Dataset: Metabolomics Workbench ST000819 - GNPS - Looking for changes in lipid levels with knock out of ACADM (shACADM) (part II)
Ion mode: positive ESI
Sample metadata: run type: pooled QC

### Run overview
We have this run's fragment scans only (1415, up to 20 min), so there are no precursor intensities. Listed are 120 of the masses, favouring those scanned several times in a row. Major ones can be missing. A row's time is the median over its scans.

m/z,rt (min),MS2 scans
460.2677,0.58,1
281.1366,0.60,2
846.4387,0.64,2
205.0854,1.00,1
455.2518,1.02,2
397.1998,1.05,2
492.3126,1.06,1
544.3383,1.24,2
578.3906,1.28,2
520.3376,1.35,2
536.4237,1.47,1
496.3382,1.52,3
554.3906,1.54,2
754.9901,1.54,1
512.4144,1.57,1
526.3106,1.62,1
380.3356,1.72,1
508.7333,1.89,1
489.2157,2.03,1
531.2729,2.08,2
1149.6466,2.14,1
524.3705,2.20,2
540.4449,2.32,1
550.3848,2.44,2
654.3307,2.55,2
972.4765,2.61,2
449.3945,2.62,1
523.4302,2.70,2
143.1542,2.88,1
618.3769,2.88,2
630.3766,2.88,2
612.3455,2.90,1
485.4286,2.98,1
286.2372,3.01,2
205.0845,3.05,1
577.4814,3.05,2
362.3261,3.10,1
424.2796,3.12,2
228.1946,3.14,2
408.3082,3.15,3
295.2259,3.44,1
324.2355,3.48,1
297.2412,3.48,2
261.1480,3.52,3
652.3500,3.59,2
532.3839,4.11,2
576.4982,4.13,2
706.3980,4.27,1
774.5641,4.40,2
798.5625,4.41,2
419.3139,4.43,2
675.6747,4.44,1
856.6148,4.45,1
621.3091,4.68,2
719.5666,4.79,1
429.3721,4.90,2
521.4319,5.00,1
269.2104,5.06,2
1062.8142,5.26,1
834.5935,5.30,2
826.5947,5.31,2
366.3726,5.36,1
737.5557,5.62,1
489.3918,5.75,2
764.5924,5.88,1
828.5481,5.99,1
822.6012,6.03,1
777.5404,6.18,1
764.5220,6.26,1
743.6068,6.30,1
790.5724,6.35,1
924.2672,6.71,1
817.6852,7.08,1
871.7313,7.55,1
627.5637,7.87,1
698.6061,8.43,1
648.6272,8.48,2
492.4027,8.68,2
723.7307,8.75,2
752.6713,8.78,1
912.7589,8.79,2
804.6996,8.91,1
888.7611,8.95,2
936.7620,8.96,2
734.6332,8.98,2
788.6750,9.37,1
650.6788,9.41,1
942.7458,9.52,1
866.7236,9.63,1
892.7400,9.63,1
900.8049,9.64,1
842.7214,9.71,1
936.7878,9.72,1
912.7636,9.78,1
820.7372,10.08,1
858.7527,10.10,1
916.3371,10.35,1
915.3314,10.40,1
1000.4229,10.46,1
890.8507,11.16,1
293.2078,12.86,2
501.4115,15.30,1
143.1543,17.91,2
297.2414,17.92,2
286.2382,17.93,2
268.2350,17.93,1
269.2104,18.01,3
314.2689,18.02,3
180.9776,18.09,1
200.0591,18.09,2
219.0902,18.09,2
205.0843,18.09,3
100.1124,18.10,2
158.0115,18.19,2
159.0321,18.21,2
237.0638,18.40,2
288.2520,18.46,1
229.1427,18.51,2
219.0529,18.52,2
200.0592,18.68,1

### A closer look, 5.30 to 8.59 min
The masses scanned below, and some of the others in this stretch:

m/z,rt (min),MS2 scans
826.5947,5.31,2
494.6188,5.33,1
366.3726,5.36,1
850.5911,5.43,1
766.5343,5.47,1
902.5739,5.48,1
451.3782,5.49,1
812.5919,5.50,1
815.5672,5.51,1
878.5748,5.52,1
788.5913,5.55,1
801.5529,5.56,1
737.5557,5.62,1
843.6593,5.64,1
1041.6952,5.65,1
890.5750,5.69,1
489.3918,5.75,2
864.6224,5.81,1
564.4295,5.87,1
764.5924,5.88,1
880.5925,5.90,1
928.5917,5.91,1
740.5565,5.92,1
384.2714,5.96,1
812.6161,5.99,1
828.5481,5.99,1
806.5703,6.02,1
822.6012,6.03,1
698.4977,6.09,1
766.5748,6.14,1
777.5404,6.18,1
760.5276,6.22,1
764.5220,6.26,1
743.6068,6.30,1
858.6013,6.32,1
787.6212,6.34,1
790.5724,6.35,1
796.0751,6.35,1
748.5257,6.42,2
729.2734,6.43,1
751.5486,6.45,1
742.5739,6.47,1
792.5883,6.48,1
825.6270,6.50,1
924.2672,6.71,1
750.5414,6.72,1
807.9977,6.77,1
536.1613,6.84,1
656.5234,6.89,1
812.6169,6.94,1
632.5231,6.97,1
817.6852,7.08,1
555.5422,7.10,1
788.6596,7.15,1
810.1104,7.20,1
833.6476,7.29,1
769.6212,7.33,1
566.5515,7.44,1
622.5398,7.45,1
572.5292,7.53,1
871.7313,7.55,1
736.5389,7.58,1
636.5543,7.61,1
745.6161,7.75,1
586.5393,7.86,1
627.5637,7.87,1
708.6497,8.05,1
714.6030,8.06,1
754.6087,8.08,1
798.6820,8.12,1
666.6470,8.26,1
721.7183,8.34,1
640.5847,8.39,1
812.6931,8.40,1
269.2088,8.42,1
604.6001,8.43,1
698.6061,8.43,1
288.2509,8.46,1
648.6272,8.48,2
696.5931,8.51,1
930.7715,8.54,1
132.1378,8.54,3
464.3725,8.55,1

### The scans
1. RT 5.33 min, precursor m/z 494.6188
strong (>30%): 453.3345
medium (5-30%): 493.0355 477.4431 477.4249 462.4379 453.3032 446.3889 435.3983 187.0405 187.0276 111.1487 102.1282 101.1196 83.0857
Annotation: Low-mass fragments fit 102.1282 C6H16N+, 83.0857 C6H11+.

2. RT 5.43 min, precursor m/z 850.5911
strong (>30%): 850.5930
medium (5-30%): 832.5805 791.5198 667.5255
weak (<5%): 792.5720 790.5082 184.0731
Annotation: Ion formula probably C48H85NO9P+. (p = 0.87). Class: Glycerophospholipids.
Annotated peaks:
  184.0731: C5H15NO4P+
  791.5198: C45H76O9P+ loss of C3H9N
  850.5930: C48H85NO9P+ precursor

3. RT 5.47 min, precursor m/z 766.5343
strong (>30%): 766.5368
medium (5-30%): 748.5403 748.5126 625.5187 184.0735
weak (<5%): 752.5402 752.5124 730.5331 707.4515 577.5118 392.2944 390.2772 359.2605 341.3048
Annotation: The ion is C43H77NO8P+. (p = 0.98).
Annotated peaks:
  184.0735: C5H15NO4P+
  341.3048: C21H41O3+
  625.5187: C41H69O4+ loss of C2H8NO4P
  766.5368: C43H77NO8P+ precursor

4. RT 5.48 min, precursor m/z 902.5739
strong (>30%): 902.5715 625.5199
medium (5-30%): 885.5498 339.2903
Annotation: PI 38:5, C47H81O13P, [M+NH4]+; phosphatidylinositol by its class-specific fragments. Sum composition; the individual chains are not resolved.
Annotated peaks:
  339.2903: C21H39O3+
  885.5498: C47H82O13P+ loss of NH3
  902.5715: C47H85NO13P+ precursor

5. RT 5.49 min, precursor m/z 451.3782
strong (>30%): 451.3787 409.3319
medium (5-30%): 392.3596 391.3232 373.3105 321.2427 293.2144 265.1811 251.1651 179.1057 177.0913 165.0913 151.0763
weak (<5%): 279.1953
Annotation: Best formula C28H50O4 as [M+H]+; not identified further.
Annotated peaks:
  151.0763: C9H11O2+
  165.0913: C10H13O2+
  177.0913: C11H13O2+
  251.1651: C15H23O3+
  265.1811: C16H25O3+ loss of C12H26O
  279.1953: C17H27O3+ loss of C11H24O
  321.2427: C20H33O3+ loss of C8H18O
  373.3105: C25H41O2+
  391.3232: C25H43O3+ loss of C3H8O
  409.3319: C25H45O4+ loss of C3H6
  451.3787: C28H51O4+ precursor

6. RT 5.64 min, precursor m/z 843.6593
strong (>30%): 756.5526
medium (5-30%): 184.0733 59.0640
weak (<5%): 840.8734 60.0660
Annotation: Ion formula probably C47H92N2O8P+. (p = 0.68).
Annotated peaks:
  184.0733: C5H15NO4P+
  756.5526: C42H79NO8P+ loss of C5H13N

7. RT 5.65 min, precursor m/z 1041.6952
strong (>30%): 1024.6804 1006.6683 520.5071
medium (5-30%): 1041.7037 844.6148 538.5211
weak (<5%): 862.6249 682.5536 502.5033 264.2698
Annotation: Likely formula C52H97NO18 ([M+NH4]+, ion C52H101N2O18+). (p = 0.98).
Annotated peaks:
  264.2698: C18H34N+
  844.6148: C46H86NO12+ loss of C6H15NO6
  862.6249: C46H88NO13+ loss of C6H13NO5
  1006.6683: C52H96NO17+ loss of H2O + NH3
  1024.6804: C52H98NO18+ loss of NH3
  1041.7037: C52H101N2O18+ precursor

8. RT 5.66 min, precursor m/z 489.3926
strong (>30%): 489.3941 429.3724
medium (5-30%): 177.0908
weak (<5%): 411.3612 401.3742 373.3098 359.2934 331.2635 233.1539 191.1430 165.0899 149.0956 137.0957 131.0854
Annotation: The ion is C31H53O4+. (p = 0.98).
Annotated peaks:
  131.0854: C10H11+
  137.0957: C9H13O+
  149.0956: C10H13O+
  177.0908: C11H13O2+
  191.1430: C13H19O+
  233.1539: C15H21O2+
  373.3098: C25H41O2+ loss of C6H12O2
  429.3724: C29H49O2+ loss of C2H4O2
  489.3941: C31H53O4+ precursor

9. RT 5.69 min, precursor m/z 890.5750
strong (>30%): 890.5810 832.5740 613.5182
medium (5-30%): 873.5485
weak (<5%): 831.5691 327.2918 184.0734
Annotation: The ion is C46H85NO13P+. (p = 0.98).
Annotated peaks:
  184.0734: C5H15NO4P+
  613.5182: C40H69O4+
  873.5485: C46H82O13P+ loss of NH3
  890.5810: C46H85NO13P+ precursor

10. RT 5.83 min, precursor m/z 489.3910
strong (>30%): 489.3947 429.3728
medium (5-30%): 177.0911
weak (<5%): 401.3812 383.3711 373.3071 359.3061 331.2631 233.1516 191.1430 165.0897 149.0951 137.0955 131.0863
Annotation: Neutral losses: C2H4O2 to 429.3728. Low-mass fragments fit 131.0863 C10H11+.

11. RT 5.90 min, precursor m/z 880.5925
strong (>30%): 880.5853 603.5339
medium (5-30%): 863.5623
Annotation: Likely formula C45H83O13P ([M+NH4]+, ion C45H87NO13P+). (p = 1.00).
Annotated peaks:
  603.5339: C39H71O4+
  863.5623: C45H84O13P+ loss of NH3
  880.5853: C45H87NO13P+ precursor

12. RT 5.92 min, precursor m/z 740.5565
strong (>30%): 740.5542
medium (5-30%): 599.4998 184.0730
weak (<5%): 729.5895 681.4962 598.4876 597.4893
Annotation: [M+H]+ of PC O-34:4, C42H78NO7P (rule-based lipid annotation).
Annotated peaks:
  184.0730: C5H15NO4P+
  740.5542: C42H79NO7P+ precursor

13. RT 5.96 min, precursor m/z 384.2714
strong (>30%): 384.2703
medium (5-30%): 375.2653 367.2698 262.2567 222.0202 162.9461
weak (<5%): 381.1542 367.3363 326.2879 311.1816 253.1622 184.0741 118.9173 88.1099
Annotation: No annotation.

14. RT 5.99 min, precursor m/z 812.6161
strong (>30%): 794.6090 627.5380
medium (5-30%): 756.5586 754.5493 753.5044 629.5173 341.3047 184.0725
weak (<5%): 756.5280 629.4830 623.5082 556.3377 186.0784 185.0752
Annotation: Ion formula probably C46H87NO8P+. (p = 0.70).
Annotated peaks:
  184.0725: C5H15NO4P+
  341.3047: C21H41O3+
  756.5586: C42H79NO8P+ loss of C4H8
  794.6090: C46H85NO7P+ loss of H2O

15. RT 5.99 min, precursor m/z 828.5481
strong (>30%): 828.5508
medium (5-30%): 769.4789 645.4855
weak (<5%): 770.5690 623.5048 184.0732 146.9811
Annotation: Likely formula C46H80NO8P ([M+Na]+, ion C46H80NNaO8P+). (p = 0.92).
Annotated peaks:
  769.4789: C43H71NaO8P+ loss of C3H9N
  828.5508: C46H80NNaO8P+ precursor

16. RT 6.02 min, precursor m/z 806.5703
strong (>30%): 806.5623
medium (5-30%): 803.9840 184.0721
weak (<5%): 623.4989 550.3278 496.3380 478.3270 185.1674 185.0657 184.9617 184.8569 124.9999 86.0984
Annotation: Elutes with scan 15, and together they fit one molecule, C46H80NO8P, as [M+Na]+ there and [M+H]+ here. phosphatidylcholine; PC 38:6; C46H80NO8P; [M+H]+.
Annotated peaks:
  124.9999: C2H6O4P+
  496.3380: C24H51NO7P+
  806.5623: C46H81NO8P+ precursor

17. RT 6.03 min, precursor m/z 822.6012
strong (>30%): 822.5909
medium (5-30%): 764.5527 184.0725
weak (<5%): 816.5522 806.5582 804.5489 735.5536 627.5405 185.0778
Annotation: Formula only (level 4): ion C47H85NO8P+; adduct uncertain.
Annotated peaks:
  184.0725: C5H15NO4P+

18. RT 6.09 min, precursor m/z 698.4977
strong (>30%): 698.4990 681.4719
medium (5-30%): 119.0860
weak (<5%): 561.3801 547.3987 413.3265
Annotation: Ion formula probably C42H68NO7+. (p = 0.58).
Annotated peaks:
  119.0860: C9H11+
  547.3987: C33H55O6+ loss of C9H13NO
  681.4719: C42H65O7+ loss of NH3
  698.4990: C42H68NO7+ precursor

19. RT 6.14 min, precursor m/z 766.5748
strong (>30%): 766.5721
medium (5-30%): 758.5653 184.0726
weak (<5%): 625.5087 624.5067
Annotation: The ion is C44H81NO7P+. (p = 0.91).
Annotated peaks:
  184.0726: C5H15NO4P+
  766.5721: C44H81NO7P+ precursor

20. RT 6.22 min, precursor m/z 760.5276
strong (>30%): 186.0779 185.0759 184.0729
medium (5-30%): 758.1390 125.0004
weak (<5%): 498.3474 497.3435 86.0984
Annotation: Level 3: PC O-36:8 | C44H74NO7P | [M+H]+.
Annotated peaks:
  125.0004: C2H6O4P+
  184.0729: C5H15NO4P+

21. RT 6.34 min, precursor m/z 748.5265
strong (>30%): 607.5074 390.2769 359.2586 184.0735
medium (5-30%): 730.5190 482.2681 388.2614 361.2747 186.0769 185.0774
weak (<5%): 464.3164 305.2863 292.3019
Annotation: The ion is C43H75NO7P+. (p = 1.00). Class: Glycerophospholipids.
Annotated peaks:
  184.0735: C5H15NO4P+
  359.2586: C23H35O3+
  361.2747: C23H37O3+
  390.2769: C20H41NO4P+
  482.2681: C25H41NO6P+
  730.5190: C43H73NO6P+ loss of H2O

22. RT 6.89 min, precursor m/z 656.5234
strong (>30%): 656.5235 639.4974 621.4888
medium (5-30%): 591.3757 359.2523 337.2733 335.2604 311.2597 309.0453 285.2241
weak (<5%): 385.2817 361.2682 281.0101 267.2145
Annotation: The ion is C41H70NO5+. (p = 1.00).
Annotated peaks:
  311.2597: C19H35O3+
  335.2604: C24H33N+•
  337.2733: C21H37O3+
  621.4888: C41H65O4+ loss of H2O + NH3
  639.4974: C41H67O5+ loss of NH3
  656.5235: C41H70NO5+ precursor

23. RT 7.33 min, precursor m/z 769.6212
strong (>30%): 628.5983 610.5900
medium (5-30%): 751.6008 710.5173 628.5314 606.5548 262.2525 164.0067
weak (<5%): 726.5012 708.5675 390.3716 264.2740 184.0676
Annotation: A weak lead: PE-Cer 42:3;O2, C44H85N2O6P, [M+H]+. (p = 0.56).
Annotated peaks:
  262.2525: C18H32N+

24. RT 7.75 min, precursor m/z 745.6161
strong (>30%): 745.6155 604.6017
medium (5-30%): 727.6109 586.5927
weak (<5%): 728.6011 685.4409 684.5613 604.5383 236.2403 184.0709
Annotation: Neutral losses: H2O to 727.6109, C2H8NO4P to 604.6017.

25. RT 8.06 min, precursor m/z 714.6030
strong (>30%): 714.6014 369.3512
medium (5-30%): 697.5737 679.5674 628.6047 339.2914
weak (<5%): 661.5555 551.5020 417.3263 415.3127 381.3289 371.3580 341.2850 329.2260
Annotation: Ion formula probably C45H80NO5+.
Annotated peaks:
  329.2260: C25H29+
  339.2914: C21H39O3+
  341.2850: C24H37O+
  369.3512: C27H45+
  551.5020: C35H67O4+ loss of C10H13NO
  628.6047: C42H78NO2+ loss of C3H2O3
  661.5555: C45H73O3+ loss of 2 H2O + NH3
  679.5674: C45H75O4+ loss of H2O + NH3
  697.5737: C45H77O5+ loss of NH3
  714.6014: C45H80NO5+ precursor

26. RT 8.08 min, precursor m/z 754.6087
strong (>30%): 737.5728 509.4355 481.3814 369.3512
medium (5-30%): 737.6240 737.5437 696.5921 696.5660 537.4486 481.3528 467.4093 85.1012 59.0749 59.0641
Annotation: Candidate ion formulas, none certain: C44H85NO6P+ 0.59. Under C44H85NO6P+: assigned product ions: 696.5660 C41H79NO5P+, 481.3814 C29H54O3P+, 369.3512 C27H45+, 85.1012 C6H13+.

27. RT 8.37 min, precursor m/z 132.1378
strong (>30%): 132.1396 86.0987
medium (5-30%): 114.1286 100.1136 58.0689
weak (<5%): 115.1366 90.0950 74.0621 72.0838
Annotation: The ion is C7H18NO+. This scan alone may not settle the call. Some main peaks are unassigned, so the spectrum may be mixed.

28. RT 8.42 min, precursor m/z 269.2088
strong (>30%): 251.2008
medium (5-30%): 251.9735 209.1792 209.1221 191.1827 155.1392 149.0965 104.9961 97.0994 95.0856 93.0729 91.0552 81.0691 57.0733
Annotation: Low-mass fragments fit 81.0691 C6H9+.

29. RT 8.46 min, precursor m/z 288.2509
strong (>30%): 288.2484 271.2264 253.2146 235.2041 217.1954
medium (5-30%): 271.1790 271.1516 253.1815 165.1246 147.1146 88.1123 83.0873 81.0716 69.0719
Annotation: Neutral losses: NH3 to 271.2264, H2O + NH3 to 253.2146. Low-mass fragments fit 88.1123 C5H14N+.

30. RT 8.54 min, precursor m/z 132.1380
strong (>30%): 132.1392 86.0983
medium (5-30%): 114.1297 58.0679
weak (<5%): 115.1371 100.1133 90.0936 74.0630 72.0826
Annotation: The ion is C7H18NO+. This scan alone may not settle the call. Some main peaks are unassigned, so the spectrum may be mixed.

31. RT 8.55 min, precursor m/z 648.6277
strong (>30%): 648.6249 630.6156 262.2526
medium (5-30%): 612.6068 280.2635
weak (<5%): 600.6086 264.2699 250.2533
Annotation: Likely formula C42H81NO3 ([M+H]+, ion C42H82NO3+). (p = 0.99). Class: Sphingolipids.
Annotated peaks:
  262.2526: C18H32N+
  280.2635: C18H34NO+
  612.6068: C42H78NO+ loss of 2 H2O
  630.6156: C42H80NO2+ loss of H2O
  648.6249: C42H82NO3+ precursor

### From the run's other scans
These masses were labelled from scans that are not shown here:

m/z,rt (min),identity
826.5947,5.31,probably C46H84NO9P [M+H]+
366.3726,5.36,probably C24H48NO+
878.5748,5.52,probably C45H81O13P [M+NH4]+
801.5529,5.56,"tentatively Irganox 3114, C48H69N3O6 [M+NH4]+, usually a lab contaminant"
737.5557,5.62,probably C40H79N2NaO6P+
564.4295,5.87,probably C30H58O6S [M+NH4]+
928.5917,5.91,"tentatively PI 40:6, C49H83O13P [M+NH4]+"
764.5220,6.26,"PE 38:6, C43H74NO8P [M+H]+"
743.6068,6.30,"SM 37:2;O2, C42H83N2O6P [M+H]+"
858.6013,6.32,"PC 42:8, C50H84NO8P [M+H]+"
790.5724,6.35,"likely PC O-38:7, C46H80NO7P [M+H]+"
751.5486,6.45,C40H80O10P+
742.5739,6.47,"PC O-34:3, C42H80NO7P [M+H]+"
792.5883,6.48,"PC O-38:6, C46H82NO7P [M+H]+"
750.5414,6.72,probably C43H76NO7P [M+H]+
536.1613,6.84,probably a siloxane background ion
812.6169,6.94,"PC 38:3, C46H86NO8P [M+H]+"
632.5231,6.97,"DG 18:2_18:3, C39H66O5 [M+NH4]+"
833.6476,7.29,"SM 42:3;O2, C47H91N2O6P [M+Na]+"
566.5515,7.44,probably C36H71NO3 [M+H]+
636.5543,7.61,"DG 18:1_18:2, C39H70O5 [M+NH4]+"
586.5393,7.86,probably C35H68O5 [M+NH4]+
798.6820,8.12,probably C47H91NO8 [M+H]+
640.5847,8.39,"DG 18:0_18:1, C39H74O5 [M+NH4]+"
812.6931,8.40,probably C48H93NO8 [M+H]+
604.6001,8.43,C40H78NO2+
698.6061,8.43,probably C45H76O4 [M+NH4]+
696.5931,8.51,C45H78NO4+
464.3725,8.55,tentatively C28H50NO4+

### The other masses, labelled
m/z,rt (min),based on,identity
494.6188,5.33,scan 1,unlabelled
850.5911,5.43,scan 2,tentatively C48H85NO9P+
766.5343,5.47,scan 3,C43H77NO8P+
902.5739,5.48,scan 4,"PI 38:5, C47H81O13P [M+NH4]+"
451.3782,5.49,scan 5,probably C28H50O4 [M+H]+
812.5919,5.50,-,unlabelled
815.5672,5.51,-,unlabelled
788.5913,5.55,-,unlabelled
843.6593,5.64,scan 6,tentatively C47H92N2O8P+
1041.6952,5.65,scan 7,probably C52H97NO18 [M+NH4]+
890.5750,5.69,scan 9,C46H85NO13P+
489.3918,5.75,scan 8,C31H53O4+
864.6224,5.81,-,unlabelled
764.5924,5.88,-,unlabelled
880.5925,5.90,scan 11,probably C45H83O13P [M+NH4]+
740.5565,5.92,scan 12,"PC O-34:4, C42H78NO7P [M+H]+"
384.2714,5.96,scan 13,unlabelled
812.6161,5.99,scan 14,tentatively C46H87NO8P+
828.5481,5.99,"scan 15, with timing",probably [M+Na]+ of the molecule that gives 806.5703 (PC 38:6)
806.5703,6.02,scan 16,"PC 38:6, C46H80NO8P [M+H]+"
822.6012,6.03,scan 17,C47H85NO8P+
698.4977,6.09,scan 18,tentatively C42H68NO7+
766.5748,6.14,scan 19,C44H81NO7P+
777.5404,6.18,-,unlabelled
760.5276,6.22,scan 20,"PC O-36:8, C44H74NO7P [M+H]+"
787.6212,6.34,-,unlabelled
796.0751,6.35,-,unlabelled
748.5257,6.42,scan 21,C43H75NO7P+
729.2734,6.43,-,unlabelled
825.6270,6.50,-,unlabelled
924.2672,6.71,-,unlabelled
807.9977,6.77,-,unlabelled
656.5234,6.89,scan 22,C41H70NO5+
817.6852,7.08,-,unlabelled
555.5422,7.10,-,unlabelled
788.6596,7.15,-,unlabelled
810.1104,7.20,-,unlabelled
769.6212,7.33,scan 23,"tentatively PE-Cer 42:3;O2, C44H85N2O6P [M+H]+"
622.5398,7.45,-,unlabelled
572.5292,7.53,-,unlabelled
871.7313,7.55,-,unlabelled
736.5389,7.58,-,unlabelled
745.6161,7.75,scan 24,unlabelled
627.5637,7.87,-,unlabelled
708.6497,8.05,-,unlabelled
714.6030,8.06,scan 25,tentatively C45H80NO5+
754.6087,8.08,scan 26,unlabelled
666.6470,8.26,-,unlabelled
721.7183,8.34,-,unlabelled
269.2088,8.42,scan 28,unlabelled
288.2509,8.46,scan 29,unlabelled
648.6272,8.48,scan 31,probably C42H81NO3 [M+H]+
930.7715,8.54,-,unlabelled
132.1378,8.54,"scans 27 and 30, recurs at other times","probably C7H18NO+ (the spectrum may be mixed) (perhaps background, or a peak's tail)"

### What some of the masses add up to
- At 6.02 min, 2 masses probably come from one molecule, PC 38:6 (C46H80NO8P): 806.5703 [M+H]+ and 828.5481 [M+Na]+.